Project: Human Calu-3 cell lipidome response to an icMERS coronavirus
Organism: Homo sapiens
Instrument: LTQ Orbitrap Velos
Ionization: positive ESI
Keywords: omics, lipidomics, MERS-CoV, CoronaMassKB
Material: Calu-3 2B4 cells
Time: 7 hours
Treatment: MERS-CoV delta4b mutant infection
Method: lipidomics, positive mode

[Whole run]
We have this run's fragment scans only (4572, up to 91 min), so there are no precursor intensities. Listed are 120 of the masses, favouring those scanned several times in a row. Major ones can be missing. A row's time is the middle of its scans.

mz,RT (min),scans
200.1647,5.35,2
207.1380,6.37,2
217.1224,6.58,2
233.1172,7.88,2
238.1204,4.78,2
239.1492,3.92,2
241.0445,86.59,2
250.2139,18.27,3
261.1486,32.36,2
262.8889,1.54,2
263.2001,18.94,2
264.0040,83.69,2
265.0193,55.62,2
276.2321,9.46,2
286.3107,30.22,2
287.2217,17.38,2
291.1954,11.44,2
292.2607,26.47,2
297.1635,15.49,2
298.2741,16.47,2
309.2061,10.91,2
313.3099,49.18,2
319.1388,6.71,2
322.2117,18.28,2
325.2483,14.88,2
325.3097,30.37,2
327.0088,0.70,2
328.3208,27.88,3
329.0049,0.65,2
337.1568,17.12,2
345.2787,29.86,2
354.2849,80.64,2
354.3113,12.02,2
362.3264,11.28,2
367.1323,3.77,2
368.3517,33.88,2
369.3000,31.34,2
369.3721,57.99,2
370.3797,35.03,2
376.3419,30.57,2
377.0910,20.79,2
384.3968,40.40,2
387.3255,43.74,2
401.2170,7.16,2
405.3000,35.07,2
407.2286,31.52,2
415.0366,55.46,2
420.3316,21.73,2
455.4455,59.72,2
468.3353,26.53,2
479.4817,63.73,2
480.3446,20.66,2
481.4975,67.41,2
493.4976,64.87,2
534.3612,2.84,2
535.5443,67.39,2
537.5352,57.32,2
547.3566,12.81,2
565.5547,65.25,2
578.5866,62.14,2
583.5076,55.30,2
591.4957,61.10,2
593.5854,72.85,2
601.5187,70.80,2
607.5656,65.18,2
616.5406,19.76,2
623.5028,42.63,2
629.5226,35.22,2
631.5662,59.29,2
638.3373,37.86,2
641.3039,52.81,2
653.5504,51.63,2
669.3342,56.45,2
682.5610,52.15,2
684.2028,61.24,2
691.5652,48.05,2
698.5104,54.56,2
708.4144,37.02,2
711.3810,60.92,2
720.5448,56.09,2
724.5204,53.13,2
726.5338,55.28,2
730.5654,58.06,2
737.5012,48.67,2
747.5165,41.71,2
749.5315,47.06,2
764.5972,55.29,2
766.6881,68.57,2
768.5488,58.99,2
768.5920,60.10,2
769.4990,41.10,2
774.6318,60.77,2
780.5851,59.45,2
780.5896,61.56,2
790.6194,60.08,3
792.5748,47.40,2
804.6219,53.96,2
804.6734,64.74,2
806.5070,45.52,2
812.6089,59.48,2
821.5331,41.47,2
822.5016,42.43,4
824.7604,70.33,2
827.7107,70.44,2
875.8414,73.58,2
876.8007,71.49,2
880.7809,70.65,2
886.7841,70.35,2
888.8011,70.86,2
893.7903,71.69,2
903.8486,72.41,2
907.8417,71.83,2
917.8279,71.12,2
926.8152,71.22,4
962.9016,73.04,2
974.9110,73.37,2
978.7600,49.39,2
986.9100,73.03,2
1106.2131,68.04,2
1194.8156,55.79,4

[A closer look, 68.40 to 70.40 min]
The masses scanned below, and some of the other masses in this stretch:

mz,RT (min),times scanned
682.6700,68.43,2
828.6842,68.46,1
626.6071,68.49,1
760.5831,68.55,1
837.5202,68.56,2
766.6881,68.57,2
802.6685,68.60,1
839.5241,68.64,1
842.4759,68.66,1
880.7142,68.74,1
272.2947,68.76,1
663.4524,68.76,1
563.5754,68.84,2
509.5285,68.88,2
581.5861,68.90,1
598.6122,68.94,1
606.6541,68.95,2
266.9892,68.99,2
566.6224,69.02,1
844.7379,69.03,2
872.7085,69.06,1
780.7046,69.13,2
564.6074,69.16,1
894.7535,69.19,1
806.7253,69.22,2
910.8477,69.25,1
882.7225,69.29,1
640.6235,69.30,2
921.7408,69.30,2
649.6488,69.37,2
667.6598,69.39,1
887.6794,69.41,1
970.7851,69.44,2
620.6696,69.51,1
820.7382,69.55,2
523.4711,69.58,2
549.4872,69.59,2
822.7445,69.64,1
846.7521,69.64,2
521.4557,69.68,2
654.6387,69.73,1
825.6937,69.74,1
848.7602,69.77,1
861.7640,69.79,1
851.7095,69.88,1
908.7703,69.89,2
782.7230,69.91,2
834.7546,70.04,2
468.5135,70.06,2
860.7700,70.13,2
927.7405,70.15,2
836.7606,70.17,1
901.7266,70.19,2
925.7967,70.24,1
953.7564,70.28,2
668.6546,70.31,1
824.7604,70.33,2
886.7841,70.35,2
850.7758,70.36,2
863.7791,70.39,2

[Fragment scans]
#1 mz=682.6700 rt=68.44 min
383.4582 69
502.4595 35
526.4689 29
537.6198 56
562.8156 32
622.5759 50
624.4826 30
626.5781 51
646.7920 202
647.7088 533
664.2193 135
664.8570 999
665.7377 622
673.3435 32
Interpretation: Ion formula probably C43H88NO4+. Some main peaks are unassigned, so the spectrum may be mixed.

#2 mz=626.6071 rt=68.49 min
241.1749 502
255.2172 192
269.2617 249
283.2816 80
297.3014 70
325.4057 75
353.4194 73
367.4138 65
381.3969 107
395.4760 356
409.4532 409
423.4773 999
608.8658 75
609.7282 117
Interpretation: Ion formula probably C39H80NO4+. This scan alone may not settle the call. Some main peaks are unassigned, so the spectrum may be mixed.

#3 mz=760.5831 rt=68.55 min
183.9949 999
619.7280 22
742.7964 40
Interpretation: A weak lead: PC 34:1, C42H82NO8P, [M+H]+.

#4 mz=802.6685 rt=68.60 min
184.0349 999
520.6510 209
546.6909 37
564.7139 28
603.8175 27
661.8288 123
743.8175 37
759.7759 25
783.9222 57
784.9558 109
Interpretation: Ion formula probably C46H93NO7P+. This scan alone may not settle the call.

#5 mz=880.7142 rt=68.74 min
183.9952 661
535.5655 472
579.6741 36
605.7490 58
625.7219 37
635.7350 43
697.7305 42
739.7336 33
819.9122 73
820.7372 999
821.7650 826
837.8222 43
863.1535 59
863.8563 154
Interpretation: Ion formula probably C52H99NO7P+.

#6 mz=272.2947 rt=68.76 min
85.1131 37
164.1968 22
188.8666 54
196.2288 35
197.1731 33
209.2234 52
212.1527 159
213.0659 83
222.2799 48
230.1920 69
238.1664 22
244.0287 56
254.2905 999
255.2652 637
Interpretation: Ion formula probably C17H38NO+. Some main peaks are unassigned, so the spectrum may be mixed.

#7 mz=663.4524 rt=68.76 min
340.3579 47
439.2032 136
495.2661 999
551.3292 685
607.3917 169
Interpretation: Likely Tris(2,4-di-tert-butylphenyl)phosphate, CC(C)(C)c1ccc(OP(=O)(Oc2ccc(C(C)(C)C)cc2C(C)(C)C)Oc2ccc(C(C)(C)C)cc2C(C)(C)C)c(C(C)(C)C)c1 or a close isomer (C42H63O4P, [M+H]+).
Annotated peaks:
  607.3917 C38H56O4P+
  551.3292 C34H48O4P+
  495.2661 C30H40O4P+
  439.2032 C26H32O4P+
Ranked candidates for C42H63O4P [M+H]+:
  0.40 Tris(2,4-di-tert-butylphenyl)phosphate, CC(C)(C)c1ccc(OP(=O)(Oc2ccc(C(C)(C)C)cc2C(C)(C)C)Oc2ccc(C(C)(C)C)cc2C(C)(C)C)c(C(C)(C)C)c1
  0.04 tris(3,5-ditert-butylphenyl) phosphate, CC(C)(C)c1cc(OP(=O)(Oc2cc(C(C)(C)C)cc(C(C)(C)C)c2)Oc2cc(C(C)(C)C)cc(C(C)(C)C)c2)cc(C(C)(C)C)c1
  0.56 something else

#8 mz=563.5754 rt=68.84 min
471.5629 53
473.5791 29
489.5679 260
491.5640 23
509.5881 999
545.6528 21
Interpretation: Likely inorganic or metal-containing ion. This scan alone may not settle the call.

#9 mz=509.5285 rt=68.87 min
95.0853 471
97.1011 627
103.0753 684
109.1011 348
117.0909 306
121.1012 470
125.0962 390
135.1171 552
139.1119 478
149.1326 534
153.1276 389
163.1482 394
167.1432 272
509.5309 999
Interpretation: [M+H]+ of C34H68O2; a weak lead is Methyl Tritriacontanoate, CCCCCCCCCCCCCCCCCCCCCCCCCCCCCCCCC(=O)OC or something close to it.
Annotated peaks:
  509.5309 precursor
  167.1432 C11H19O+
  163.1482 C12H19+
  153.1276 C10H17O+
  149.1326 C11H17+
  139.1119 C9H15O+
  135.1171 C10H15+
  125.0962 C8H13O+
  121.1012 C9H13+
  117.0909 C6H13O2+
  109.1011 C8H13+
  103.0753 C5H11O2+
  97.1011 C7H13+
  95.0853 C7H11+
Ranked candidates for C34H68O2 [M+H]+:
  0.14 Methyl Tritriacontanoate, CCCCCCCCCCCCCCCCCCCCCCCCCCCCCCCCC(=O)OC
  0.08 decyl tetracosanoate, CCCCCCCCCCCCCCCCCCCCCCCC(=O)OCCCCCCCCCC
  0.06 octyl hexacosanoate, CCCCCCCCCCCCCCCCCCCCCCCCCC(=O)OCCCCCCCC
  0.72 something else

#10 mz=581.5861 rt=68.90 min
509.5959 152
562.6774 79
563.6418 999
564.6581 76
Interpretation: Likely inorganic or metal-containing ion.

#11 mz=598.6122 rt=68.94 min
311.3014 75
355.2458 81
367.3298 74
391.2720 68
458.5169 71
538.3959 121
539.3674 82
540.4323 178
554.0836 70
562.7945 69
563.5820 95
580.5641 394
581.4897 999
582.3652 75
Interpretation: Ion formula probably C38H80NO3+. This scan alone may not settle the call. Some main peaks are unassigned, so the spectrum may be mixed.

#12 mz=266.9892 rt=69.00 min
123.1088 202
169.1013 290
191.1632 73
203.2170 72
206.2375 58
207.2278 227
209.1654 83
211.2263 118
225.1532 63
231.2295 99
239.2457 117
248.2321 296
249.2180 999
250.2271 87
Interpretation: Likely inorganic or metal-containing ion. This scan alone may not settle the call.

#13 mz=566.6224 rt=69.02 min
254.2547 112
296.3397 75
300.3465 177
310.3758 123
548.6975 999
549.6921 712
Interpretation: Ion formula C38H80NO+; adduct and structure open. This scan alone may not settle the call.

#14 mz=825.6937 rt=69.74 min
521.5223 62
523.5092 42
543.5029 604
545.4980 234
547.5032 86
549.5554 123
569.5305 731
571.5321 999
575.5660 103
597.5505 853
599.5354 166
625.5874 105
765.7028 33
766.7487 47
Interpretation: Ion C51H94NaO6+, likely [M+Na]+ of C51H94O6; structure open. This scan alone may not settle the call.
Annotated peaks:
  625.5874 C41H78NaO2+
  599.5354 C38H72NaO3+
  571.5321 C35H71O5+
  569.5305 C39H69O2+
  523.5092 C34H67O3+

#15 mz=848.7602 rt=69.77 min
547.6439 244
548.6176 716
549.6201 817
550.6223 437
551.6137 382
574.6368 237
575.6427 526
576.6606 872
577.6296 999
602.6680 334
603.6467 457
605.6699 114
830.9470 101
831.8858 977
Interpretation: Ion formula C53H100NO6+; adduct and structure open. What was isolated is the M+2 isotope of that ion.

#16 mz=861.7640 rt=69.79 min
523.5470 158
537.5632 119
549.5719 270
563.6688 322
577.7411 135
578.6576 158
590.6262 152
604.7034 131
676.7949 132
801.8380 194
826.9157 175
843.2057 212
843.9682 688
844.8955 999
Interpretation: Ion formula probably C53H101N2O6+. This ion alone may not settle the call.

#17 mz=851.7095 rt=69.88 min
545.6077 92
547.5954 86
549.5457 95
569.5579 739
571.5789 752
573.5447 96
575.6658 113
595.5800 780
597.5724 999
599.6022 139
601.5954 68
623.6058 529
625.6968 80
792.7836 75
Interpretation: Ion formula C53H96NaO6+; adduct and structure open. This scan alone may not settle the call.

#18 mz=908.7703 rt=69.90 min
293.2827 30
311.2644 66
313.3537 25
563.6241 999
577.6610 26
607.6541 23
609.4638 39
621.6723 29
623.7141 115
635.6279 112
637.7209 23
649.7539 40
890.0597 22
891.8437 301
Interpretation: Ion formula probably C58H102NO6+.

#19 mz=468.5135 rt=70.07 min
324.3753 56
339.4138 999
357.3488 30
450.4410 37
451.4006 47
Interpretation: Ion formula C31H66NO+; adduct and structure open. This scan alone may not settle the call. Some main peaks are unassigned, so the spectrum may be mixed.

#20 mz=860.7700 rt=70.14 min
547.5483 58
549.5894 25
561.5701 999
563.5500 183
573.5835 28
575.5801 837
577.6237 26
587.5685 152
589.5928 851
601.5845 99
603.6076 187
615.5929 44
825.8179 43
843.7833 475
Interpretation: Ion formula probably C54H102NO6+.

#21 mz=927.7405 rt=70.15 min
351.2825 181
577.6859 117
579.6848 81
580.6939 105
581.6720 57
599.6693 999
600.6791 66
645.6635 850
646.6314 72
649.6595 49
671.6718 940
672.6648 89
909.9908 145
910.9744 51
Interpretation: Ion formula C59H100NaO6+; adduct and structure open. This scan alone may not settle the call.

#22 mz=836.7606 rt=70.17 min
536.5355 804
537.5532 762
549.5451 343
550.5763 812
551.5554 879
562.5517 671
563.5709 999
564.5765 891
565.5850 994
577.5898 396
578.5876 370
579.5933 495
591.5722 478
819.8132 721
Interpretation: Ion formula probably C52H100NO6+. What was isolated is the M+2 isotope of that ion.

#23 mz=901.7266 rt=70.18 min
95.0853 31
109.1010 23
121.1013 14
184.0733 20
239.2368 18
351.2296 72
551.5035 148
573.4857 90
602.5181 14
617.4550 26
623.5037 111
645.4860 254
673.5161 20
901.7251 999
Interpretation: Ion formula probably C57H98NaO6+.
Annotated peaks:
  901.7251 precursor
  673.5161 C43H70NaO4+
  645.4860 C41H66NaO4+
  617.4550 C39H62NaO4+
  351.2296 C22H32NaO2+
  239.2368 C16H31O+
  121.1013 C9H13+
  109.1010 C8H13+
  95.0853 C7H11+

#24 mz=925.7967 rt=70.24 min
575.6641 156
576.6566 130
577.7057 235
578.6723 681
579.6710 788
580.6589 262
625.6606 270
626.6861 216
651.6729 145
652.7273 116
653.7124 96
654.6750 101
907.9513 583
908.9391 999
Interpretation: Ion formula probably C58H105N2O6+. This ion alone may not settle the call.

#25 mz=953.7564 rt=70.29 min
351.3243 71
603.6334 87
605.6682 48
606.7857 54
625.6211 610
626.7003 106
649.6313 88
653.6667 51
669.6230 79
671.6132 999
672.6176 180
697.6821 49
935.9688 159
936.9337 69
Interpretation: Ion formula C61H102NaO6+; adduct and structure open. This scan alone may not settle the call.

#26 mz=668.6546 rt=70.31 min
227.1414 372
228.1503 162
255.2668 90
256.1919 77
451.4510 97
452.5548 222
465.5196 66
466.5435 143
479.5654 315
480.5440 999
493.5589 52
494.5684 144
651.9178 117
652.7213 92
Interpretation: Ion formula probably C42H86NO4+.

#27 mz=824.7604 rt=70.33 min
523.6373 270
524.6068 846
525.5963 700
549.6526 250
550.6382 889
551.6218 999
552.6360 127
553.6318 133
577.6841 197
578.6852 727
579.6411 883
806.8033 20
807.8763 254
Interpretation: Ion formula probably C51H100NO6+. What was isolated is the M+2 isotope of that ion.

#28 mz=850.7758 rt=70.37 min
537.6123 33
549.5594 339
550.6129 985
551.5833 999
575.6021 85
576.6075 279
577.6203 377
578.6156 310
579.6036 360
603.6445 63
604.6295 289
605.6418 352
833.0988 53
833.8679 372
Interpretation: Ion formula probably C53H102NO6+. What was isolated is the M+2 isotope of that ion.

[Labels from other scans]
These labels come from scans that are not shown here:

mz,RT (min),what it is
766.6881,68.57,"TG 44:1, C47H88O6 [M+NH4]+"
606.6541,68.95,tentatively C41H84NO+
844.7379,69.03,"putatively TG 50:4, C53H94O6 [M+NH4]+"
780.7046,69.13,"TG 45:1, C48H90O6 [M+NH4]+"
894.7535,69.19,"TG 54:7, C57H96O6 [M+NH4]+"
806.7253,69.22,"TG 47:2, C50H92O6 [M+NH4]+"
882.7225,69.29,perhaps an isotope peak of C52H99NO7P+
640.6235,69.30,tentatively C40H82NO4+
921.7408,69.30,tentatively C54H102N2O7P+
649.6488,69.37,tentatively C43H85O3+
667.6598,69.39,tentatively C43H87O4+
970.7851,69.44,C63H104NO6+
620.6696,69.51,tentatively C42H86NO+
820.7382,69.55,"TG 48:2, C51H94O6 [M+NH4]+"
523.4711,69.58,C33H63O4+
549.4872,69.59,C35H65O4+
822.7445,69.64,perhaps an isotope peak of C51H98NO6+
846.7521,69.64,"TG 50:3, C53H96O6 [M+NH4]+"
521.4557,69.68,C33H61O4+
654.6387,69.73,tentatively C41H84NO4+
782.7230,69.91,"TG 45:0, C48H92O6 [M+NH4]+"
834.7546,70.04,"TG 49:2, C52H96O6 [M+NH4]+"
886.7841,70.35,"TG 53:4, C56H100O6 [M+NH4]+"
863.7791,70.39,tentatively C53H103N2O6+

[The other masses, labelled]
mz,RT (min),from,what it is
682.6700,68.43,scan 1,tentatively C43H88NO4+ (the spectrum may be mixed)
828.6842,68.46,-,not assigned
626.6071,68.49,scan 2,tentatively C39H80NO4+ (the spectrum may be mixed)
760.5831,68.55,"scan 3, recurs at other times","tentatively PC 34:1, C42H82NO8P [M+H]+ (perhaps background, or a peak's tail)"
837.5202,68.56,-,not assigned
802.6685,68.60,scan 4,tentatively C46H93NO7P+
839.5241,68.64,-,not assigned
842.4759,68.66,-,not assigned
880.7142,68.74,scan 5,tentatively C52H99NO7P+
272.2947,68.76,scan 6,tentatively C17H38NO+ (the spectrum may be mixed)
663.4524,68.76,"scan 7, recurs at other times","likely Tris(2,4-di-tert-butylphenyl)phosphate or an isomer, C42H63O4P [M+H]+, usually a lab contaminant (perhaps background, or a peak's tail)"
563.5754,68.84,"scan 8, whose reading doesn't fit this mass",not assigned
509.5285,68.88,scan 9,"tentatively Methyl Tritriacontanoate or an isomer, C34H68O2 [M+H]+"
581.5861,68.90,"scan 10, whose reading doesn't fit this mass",not assigned
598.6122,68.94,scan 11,tentatively C38H80NO3+ (the spectrum may be mixed)
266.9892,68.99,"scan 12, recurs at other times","probably an inorganic or metal-containing ion (perhaps background, or a peak's tail)"
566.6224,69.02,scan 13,probably C38H80NO+
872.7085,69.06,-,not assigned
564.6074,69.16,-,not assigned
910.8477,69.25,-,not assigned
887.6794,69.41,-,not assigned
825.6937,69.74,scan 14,probably C51H94O6 [M+Na]+
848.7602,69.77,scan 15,perhaps an isotope peak of C53H100NO6+
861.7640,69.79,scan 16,tentatively C53H101N2O6+
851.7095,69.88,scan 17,probably C53H96NaO6+
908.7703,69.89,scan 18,tentatively C58H102NO6+
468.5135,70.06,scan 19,probably C31H66NO+ (the spectrum may be mixed)
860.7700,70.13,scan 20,tentatively C54H102NO6+
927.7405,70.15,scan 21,probably C59H100NaO6+
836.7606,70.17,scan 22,perhaps an isotope peak of C52H100NO6+
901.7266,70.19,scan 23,tentatively C57H98NaO6+
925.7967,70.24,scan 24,tentatively C58H105N2O6+
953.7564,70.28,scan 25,probably C61H102NaO6+
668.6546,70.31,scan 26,tentatively C42H86NO4+
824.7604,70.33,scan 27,perhaps an isotope peak of C51H100NO6+
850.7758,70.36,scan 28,perhaps an isotope peak of C53H102NO6+